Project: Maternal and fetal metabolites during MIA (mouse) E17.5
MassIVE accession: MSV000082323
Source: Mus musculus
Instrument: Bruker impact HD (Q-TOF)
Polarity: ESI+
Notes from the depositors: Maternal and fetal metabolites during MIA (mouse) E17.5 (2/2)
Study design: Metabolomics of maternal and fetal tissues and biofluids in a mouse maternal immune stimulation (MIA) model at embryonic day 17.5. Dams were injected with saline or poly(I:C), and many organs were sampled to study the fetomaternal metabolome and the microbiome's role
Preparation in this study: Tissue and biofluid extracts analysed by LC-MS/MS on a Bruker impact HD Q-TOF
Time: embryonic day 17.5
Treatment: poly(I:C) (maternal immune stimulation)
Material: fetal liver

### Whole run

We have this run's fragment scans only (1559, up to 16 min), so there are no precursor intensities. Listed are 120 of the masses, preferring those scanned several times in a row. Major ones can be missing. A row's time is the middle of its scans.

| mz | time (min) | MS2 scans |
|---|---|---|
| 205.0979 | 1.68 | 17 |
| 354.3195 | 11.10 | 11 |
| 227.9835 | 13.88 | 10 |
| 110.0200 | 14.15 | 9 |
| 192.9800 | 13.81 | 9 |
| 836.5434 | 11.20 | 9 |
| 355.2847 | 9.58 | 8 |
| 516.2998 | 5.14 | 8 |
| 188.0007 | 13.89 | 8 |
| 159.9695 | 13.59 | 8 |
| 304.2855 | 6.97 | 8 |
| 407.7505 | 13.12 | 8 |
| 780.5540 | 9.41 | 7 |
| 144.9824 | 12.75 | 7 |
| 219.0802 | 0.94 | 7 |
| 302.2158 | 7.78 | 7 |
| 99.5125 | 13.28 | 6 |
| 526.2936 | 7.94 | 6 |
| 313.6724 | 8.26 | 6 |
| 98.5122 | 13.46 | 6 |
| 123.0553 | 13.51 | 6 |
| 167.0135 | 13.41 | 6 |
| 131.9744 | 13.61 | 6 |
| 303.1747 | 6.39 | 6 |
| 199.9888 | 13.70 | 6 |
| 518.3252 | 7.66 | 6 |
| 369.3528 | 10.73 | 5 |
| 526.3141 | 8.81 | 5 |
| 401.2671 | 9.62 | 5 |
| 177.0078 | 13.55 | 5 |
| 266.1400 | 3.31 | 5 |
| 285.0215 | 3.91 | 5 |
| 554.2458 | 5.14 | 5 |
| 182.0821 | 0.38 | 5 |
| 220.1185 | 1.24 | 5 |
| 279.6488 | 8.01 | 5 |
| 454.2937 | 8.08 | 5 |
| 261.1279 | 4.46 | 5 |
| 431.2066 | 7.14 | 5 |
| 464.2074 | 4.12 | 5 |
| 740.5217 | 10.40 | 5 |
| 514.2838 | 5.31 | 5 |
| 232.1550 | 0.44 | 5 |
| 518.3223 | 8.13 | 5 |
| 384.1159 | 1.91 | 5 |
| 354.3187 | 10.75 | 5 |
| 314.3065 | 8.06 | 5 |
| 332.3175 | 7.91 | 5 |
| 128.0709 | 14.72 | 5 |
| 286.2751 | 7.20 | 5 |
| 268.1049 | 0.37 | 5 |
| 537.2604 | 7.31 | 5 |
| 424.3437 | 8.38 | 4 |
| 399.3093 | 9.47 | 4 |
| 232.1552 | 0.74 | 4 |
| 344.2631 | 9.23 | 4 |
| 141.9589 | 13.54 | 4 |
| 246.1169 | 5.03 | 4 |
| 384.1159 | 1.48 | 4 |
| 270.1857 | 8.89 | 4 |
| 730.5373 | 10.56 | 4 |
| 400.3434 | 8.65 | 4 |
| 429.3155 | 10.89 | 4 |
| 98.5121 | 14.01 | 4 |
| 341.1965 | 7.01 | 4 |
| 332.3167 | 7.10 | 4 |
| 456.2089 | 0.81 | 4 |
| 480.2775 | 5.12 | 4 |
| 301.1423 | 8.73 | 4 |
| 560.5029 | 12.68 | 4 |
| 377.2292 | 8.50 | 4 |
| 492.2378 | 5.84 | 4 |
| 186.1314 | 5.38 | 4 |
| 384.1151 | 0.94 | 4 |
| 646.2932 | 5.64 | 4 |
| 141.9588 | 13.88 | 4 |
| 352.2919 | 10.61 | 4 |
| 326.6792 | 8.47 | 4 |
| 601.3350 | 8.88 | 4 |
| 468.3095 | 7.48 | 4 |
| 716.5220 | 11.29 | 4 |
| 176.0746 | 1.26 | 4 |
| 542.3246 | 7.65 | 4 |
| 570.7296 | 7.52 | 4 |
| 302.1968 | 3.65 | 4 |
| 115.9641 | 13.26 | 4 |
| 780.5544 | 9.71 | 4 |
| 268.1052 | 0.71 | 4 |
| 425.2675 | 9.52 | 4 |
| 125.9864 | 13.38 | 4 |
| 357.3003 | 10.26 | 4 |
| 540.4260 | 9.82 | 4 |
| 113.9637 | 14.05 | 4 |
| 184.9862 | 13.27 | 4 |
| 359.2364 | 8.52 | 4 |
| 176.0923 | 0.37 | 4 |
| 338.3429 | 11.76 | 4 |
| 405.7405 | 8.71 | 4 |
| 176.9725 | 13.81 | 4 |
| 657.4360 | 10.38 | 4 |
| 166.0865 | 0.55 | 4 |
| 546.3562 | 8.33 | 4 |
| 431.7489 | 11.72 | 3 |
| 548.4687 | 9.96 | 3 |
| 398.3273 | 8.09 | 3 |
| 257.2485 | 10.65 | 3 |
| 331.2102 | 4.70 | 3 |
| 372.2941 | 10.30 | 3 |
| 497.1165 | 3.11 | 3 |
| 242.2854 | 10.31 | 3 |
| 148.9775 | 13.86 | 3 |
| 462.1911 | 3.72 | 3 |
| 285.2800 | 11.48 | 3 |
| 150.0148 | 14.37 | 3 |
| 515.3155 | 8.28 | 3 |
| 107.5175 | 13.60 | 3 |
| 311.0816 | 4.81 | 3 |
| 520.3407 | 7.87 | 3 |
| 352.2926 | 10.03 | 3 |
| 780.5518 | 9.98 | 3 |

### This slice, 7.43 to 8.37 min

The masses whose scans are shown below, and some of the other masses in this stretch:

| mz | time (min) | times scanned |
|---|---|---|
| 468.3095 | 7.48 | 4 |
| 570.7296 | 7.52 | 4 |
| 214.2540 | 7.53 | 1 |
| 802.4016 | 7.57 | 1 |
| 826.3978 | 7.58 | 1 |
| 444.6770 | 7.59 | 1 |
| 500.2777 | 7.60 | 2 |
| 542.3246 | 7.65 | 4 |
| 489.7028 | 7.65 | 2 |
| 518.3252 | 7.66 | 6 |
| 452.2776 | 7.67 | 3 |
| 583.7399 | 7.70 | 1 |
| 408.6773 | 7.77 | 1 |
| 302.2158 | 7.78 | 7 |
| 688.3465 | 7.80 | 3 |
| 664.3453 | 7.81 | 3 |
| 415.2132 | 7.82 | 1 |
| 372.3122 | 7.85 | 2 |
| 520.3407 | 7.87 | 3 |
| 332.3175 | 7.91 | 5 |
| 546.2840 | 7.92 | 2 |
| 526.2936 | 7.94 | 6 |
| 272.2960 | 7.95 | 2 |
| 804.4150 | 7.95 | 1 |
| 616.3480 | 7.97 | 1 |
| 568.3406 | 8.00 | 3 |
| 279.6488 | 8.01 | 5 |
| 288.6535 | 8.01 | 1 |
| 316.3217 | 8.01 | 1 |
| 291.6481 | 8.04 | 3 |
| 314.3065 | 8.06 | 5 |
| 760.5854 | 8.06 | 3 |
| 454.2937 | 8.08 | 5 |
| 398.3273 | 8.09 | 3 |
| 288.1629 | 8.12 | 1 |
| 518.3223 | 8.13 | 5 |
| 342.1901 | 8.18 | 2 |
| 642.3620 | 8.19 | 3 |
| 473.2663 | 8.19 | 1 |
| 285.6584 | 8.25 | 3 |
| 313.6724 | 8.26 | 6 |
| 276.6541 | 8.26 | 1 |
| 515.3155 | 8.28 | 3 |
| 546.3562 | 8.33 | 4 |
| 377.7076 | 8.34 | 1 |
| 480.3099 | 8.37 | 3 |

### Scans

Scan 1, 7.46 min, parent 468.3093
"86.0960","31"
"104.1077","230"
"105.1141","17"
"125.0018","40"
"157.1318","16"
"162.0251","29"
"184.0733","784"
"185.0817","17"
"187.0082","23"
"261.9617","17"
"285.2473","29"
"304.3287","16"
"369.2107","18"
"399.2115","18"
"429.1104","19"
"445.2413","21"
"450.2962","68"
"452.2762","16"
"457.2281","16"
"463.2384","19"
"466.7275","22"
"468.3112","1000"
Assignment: [M+H]+ of LPC 14:0, C22H46NO7P (rule-based lipid annotation). The spectrum gives chain length, not branching or attachment site.
Peak formulas, by exact mass:
- 104.1077 C5H14NO+
- 184.0733 C5H15NO4P+
- 468.3112 precursor

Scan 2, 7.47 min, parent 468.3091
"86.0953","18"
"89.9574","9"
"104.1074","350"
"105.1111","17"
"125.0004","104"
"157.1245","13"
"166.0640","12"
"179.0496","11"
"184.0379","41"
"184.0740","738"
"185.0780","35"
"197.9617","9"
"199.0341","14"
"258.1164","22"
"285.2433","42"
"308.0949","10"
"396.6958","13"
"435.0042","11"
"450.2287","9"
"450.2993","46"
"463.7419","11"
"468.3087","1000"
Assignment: Fragments are those of a lysophosphatidylcholine. Mass fits LPC 14:0, C22H46NO7P, as [M+H]+. The spectrum gives chain length, not branching or attachment site.
Peak formulas, by exact mass:
- 104.1074 C5H14NO+
- 125.0004 C2H6O4P+
- 184.0379 C4H11NO5P+
- 184.0740 C5H15NO4P+
- 285.2433 C17H33O3+
- 450.2993 C22H45NO6P+ loss of H2O
- 468.3087 precursor

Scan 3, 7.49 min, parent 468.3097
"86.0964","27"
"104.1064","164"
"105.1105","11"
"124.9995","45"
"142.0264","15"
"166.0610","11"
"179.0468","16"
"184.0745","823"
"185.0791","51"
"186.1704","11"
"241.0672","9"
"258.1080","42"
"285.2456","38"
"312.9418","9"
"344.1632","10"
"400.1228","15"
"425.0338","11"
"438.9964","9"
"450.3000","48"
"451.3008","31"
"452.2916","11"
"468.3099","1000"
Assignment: Fragments are those of a lysophosphatidylcholine. Mass fits LPC 14:0, C22H46NO7P, as [M+H]+. The spectrum gives chain length, not branching or attachment site.
Peak formulas, by exact mass:
- 104.1064 C5H14NO+
- 124.9995 C2H6O4P+
- 184.0745 C5H15NO4P+
- 450.3000 C22H45NO6P+ loss of H2O
- 468.3099 precursor

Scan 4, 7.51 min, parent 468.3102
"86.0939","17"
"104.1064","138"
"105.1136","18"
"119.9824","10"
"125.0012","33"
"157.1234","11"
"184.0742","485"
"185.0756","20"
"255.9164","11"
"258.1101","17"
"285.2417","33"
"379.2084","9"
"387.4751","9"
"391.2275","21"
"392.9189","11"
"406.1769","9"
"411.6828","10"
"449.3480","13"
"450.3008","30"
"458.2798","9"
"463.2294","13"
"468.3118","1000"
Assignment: LPC 14:0, C22H46NO7P, [M+H]+; lysophosphatidylcholine by its class-specific fragments. Branching and the place of the chain on the backbone are not determined.
Peak formulas, by exact mass:
- 104.1064 C5H14NO+
- 125.0012 C2H6O4P+
- 184.0742 C5H15NO4P+
- 285.2417 C17H33O3+
- 391.2275 C19H36O6P+
- 450.3008 C22H45NO6P+ loss of H2O
- 468.3118 precursor

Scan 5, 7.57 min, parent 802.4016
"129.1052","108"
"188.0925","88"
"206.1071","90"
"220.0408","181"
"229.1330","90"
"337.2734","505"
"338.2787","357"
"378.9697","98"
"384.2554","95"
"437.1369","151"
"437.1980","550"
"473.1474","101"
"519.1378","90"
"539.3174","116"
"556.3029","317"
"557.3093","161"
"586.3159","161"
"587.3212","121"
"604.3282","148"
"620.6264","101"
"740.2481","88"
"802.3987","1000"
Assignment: Unknown.

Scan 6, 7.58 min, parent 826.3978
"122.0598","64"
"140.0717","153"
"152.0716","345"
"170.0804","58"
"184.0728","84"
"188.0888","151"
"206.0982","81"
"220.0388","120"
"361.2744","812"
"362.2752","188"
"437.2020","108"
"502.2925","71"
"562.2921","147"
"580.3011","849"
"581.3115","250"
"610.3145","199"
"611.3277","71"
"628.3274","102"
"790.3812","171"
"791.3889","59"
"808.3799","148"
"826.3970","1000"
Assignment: Mass differences fit 2 H2O to 790.3812. Low-mass fragments fit 152.0716 C8H10NO2+, 140.0717 C7H10NO2+.

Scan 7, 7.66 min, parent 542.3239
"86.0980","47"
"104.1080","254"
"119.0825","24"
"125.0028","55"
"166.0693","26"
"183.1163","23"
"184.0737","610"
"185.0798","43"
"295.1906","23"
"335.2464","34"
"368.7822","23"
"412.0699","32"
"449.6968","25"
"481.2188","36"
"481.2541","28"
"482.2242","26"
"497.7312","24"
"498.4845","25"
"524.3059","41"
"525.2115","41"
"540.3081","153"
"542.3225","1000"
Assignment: Fragments are those of a lysophosphatidylcholine. Mass fits LPC 20:5, C28H48NO7P, as [M+H]+. Double-bond position and branching are not determined.
Peak formulas, by exact mass:
- 104.1080 C5H14NO+
- 184.0737 C5H15NO4P+
- 542.3225 precursor

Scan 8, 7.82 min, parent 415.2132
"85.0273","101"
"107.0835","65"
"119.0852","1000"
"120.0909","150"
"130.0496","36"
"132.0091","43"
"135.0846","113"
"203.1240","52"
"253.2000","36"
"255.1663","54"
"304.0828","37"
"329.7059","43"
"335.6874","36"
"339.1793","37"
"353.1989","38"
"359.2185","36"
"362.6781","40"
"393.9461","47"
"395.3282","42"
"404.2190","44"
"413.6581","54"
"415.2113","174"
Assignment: Tentative composition C24H31O6+.
Peak formulas, by exact mass:
- 119.0852 C9H11+
- 415.2113 precursor

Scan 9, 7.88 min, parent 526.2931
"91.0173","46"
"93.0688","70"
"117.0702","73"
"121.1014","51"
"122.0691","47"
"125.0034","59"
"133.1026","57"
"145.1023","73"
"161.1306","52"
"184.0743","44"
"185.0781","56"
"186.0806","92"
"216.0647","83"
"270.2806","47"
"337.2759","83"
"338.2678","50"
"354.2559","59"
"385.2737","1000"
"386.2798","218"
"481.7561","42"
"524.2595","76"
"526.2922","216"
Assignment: LPE 22:6, C27H44NO7P, [M+H]+; lysophosphatidylethanolamine by its class-specific fragments. Double-bond position and branching are not determined.
Peak formulas, by exact mass:
- 117.0702 C9H9+
- 121.1014 C9H13+
- 133.1026 C10H13+
- 145.1023 C11H13+
- 216.0647 C5H15NO6P+
- 270.2806 C17H36NO+
- 337.2759 C21H37O3+
- 526.2922 precursor

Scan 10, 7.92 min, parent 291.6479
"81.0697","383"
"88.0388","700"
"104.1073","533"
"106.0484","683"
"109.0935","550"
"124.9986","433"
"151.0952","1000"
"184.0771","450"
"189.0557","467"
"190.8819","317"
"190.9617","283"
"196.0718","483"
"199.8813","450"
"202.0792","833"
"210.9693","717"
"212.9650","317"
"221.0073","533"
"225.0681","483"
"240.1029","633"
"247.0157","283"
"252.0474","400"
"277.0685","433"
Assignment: Low-mass fragments fit 88.0388 C3H6NO2+, 81.0697 C6H9+.

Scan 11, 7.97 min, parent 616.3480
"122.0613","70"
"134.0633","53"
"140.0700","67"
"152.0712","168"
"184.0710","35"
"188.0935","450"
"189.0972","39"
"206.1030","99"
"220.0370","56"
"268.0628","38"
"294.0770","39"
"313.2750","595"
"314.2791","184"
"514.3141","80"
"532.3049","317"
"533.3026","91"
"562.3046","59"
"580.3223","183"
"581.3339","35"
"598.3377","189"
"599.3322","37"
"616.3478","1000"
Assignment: Ion C27H55NO12P+, likely [M+H]+ of C27H54NO12P; structure open. Likely class: Glycerophospholipids.
Peak formulas, by exact mass:
- 122.0613 C7H8NO+
- 152.0712 C8H10NO2+
- 188.0935 C8H14NO4+
- 206.1030 C8H16NO5+
- 220.0370 C7H11NO5P+
- 268.0628 C15H10NO4+
- 313.2750 C19H37O3+
- 514.3141 C23H49NO9P+
- 532.3049 C26H47NO8P+
- 598.3377 C27H53NO11P+ loss of H2O
- 616.3478 precursor
Chance of each structure for C27H54NO12P [M+H]+:
- CCCCCCCCCCCCCCCC(=O)OCC(O)COP(=O)(O)OCCNCC1(O)OCC(O)C(O)C1O (18%)
- CCCCCCCCCCCCCCCC(=O)OC(CO)COP(=O)(O)OCCNCC1(O)OCC(O)C(O)C1O (12%)
- other (70%)

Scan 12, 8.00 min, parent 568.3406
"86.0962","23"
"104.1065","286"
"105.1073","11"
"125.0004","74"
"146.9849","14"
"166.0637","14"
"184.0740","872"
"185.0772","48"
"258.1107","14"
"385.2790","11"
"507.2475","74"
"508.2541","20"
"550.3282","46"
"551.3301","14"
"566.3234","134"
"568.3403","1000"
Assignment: Lipid: LPC 22:6 (C30H50NO7P, [M+H]+).
Peak formulas, by exact mass:
- 104.1065 C5H14NO+
- 125.0004 C2H6O4P+
- 184.0740 C5H15NO4P+
- 550.3282 C30H49NO6P+ loss of H2O
- 568.3403 precursor

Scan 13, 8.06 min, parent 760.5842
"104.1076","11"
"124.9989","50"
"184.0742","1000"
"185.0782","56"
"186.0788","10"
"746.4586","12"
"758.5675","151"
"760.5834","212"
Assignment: PC 34:1, C42H82NO8P, [M+H]+; phosphatidylcholine by its class-specific fragments. Only the total of carbons and double bonds is known.
Peak formulas, by exact mass:
- 184.0742 C5H15NO4P+
- 760.5834 precursor

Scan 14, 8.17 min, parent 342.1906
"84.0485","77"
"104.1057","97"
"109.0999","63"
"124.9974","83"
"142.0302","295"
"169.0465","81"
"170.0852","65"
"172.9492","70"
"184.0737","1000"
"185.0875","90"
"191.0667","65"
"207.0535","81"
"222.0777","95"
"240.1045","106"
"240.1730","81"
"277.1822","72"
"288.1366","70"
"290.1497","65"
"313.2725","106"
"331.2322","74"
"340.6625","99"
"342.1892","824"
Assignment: No annotation.

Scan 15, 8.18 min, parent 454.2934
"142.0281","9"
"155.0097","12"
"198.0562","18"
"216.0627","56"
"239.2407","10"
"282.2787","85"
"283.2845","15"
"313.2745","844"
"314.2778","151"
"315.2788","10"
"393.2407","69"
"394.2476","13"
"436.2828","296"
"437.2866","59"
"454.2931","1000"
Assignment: Lipid: LPE 16:0 (C21H44NO7P, [M+H]+). Branching and the place of the chain on the backbone are not determined.
Peak formulas, by exact mass:
- 216.0627 C5H15NO6P+
- 282.2787 C18H36NO+
- 313.2745 C19H37O3+
- 393.2407 C19H38O6P+ loss of C2H7NO
- 436.2828 C21H43NO6P+ loss of H2O
- 454.2931 precursor

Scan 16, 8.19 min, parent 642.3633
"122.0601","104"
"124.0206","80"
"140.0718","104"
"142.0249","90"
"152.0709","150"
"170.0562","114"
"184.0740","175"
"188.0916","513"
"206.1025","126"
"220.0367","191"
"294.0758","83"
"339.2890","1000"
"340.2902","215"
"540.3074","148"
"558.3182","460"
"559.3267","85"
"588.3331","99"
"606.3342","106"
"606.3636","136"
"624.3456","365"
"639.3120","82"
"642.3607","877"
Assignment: Low-mass fragments fit 170.0562 C6H8N3O3+, 140.0718 C7H10NO2+.

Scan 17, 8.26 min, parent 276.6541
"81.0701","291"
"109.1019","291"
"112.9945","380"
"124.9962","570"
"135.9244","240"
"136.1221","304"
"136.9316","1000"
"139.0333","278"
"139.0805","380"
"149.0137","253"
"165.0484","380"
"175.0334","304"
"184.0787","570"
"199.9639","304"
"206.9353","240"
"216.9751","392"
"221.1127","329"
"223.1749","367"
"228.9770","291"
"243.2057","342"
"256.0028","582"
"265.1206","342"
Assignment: Unknown.

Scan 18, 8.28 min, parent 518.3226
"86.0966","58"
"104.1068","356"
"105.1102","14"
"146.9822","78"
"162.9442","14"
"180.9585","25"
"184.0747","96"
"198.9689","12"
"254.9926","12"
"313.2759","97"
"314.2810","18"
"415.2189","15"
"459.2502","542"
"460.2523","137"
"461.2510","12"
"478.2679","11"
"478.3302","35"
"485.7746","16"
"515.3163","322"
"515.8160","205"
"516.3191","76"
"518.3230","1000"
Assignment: Likely the lipid LPC 16:0 (C24H50NO7P, [M+Na]+).
Peak formulas, by exact mass:
- 86.0966 C5H12N+
- 104.1068 C5H14NO+
- 146.9822 C2H5NaO4P+
- 313.2759 C19H37O3+
- 459.2502 C21H41NaO7P+ loss of C3H9N
- 518.3230 precursor

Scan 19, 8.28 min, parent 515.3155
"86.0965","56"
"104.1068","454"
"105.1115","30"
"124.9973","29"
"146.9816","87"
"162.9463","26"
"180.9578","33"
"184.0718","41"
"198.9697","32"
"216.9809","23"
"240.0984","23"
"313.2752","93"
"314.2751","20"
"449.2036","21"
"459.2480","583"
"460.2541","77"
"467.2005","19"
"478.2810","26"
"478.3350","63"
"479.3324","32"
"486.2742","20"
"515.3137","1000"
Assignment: Low-mass fragments fit 104.1068 C5H14NO+, 86.0965 C5H12N+.

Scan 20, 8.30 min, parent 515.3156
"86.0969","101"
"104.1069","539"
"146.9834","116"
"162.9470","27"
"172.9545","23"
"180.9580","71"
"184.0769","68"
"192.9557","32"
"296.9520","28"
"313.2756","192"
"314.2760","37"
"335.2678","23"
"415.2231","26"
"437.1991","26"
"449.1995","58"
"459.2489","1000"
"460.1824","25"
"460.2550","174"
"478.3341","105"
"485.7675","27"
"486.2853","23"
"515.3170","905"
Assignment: Low-mass fragments fit 104.1069 C5H14NO+, 86.0969 C5H12N+.

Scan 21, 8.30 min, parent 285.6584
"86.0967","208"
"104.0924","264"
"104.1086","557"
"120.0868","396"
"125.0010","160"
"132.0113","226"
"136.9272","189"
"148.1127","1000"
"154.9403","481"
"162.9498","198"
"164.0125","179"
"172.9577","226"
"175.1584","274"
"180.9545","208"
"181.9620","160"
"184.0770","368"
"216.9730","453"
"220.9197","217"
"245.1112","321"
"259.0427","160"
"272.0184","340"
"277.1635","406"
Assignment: Not annotated.

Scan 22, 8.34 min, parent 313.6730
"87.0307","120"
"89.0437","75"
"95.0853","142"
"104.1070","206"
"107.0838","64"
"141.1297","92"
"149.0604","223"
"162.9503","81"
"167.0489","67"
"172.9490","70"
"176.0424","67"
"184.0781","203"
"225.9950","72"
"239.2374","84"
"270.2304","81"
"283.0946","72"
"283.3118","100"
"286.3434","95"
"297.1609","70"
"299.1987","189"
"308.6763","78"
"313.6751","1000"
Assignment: Low-mass fragments fit 104.1070 C5H14NO+, 95.0853 C7H11+.

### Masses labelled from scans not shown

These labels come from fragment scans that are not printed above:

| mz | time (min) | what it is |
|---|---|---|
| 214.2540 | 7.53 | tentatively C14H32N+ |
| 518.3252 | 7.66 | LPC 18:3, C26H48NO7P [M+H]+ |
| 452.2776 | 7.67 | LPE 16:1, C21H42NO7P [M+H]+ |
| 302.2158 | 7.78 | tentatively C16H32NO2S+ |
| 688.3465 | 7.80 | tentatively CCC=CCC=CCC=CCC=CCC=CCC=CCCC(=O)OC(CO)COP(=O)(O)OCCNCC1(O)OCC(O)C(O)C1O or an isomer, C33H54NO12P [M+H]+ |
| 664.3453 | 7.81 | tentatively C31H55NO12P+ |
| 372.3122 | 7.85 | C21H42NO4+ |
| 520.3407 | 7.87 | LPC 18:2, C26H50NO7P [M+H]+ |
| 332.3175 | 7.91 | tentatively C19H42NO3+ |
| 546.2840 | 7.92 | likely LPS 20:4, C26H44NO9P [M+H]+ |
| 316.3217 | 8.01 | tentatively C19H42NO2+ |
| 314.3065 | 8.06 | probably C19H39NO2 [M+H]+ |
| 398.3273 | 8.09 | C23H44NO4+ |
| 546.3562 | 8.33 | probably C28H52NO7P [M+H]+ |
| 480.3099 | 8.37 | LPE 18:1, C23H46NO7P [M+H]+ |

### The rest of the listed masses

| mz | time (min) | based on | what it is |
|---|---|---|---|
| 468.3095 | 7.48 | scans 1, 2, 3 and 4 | LPC 14:0, C22H46NO7P [M+H]+ |
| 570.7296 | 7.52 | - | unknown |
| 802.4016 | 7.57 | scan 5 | unknown |
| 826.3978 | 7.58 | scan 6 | unknown |
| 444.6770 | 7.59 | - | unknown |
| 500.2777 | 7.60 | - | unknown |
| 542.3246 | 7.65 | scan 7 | LPC 20:5, C28H48NO7P [M+H]+ |
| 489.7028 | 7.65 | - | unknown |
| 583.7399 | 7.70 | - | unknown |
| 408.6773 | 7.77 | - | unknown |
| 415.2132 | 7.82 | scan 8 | tentatively C24H31O6+ |
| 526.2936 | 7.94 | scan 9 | LPE 22:6, C27H44NO7P [M+H]+ |
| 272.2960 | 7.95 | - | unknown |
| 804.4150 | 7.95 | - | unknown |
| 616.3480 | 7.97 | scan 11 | probably C27H54NO12P [M+H]+ |
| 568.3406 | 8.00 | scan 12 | LPC 22:6, C30H50NO7P [M+H]+ |
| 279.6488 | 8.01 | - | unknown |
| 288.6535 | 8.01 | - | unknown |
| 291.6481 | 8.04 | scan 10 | unknown |
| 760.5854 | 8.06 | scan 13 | PC 34:1, C42H82NO8P [M+H]+ |
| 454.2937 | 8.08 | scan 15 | LPE 16:0, C21H44NO7P [M+H]+ |
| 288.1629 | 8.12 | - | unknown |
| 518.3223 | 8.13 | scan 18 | likely LPC 16:0, C24H50NO7P [M+Na]+ |
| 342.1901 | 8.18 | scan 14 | unknown |
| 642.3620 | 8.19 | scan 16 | unknown |
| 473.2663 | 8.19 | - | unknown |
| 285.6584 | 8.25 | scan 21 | unknown |
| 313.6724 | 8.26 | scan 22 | unknown |
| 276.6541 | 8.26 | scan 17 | unknown |
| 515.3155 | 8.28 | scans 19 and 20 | unknown |
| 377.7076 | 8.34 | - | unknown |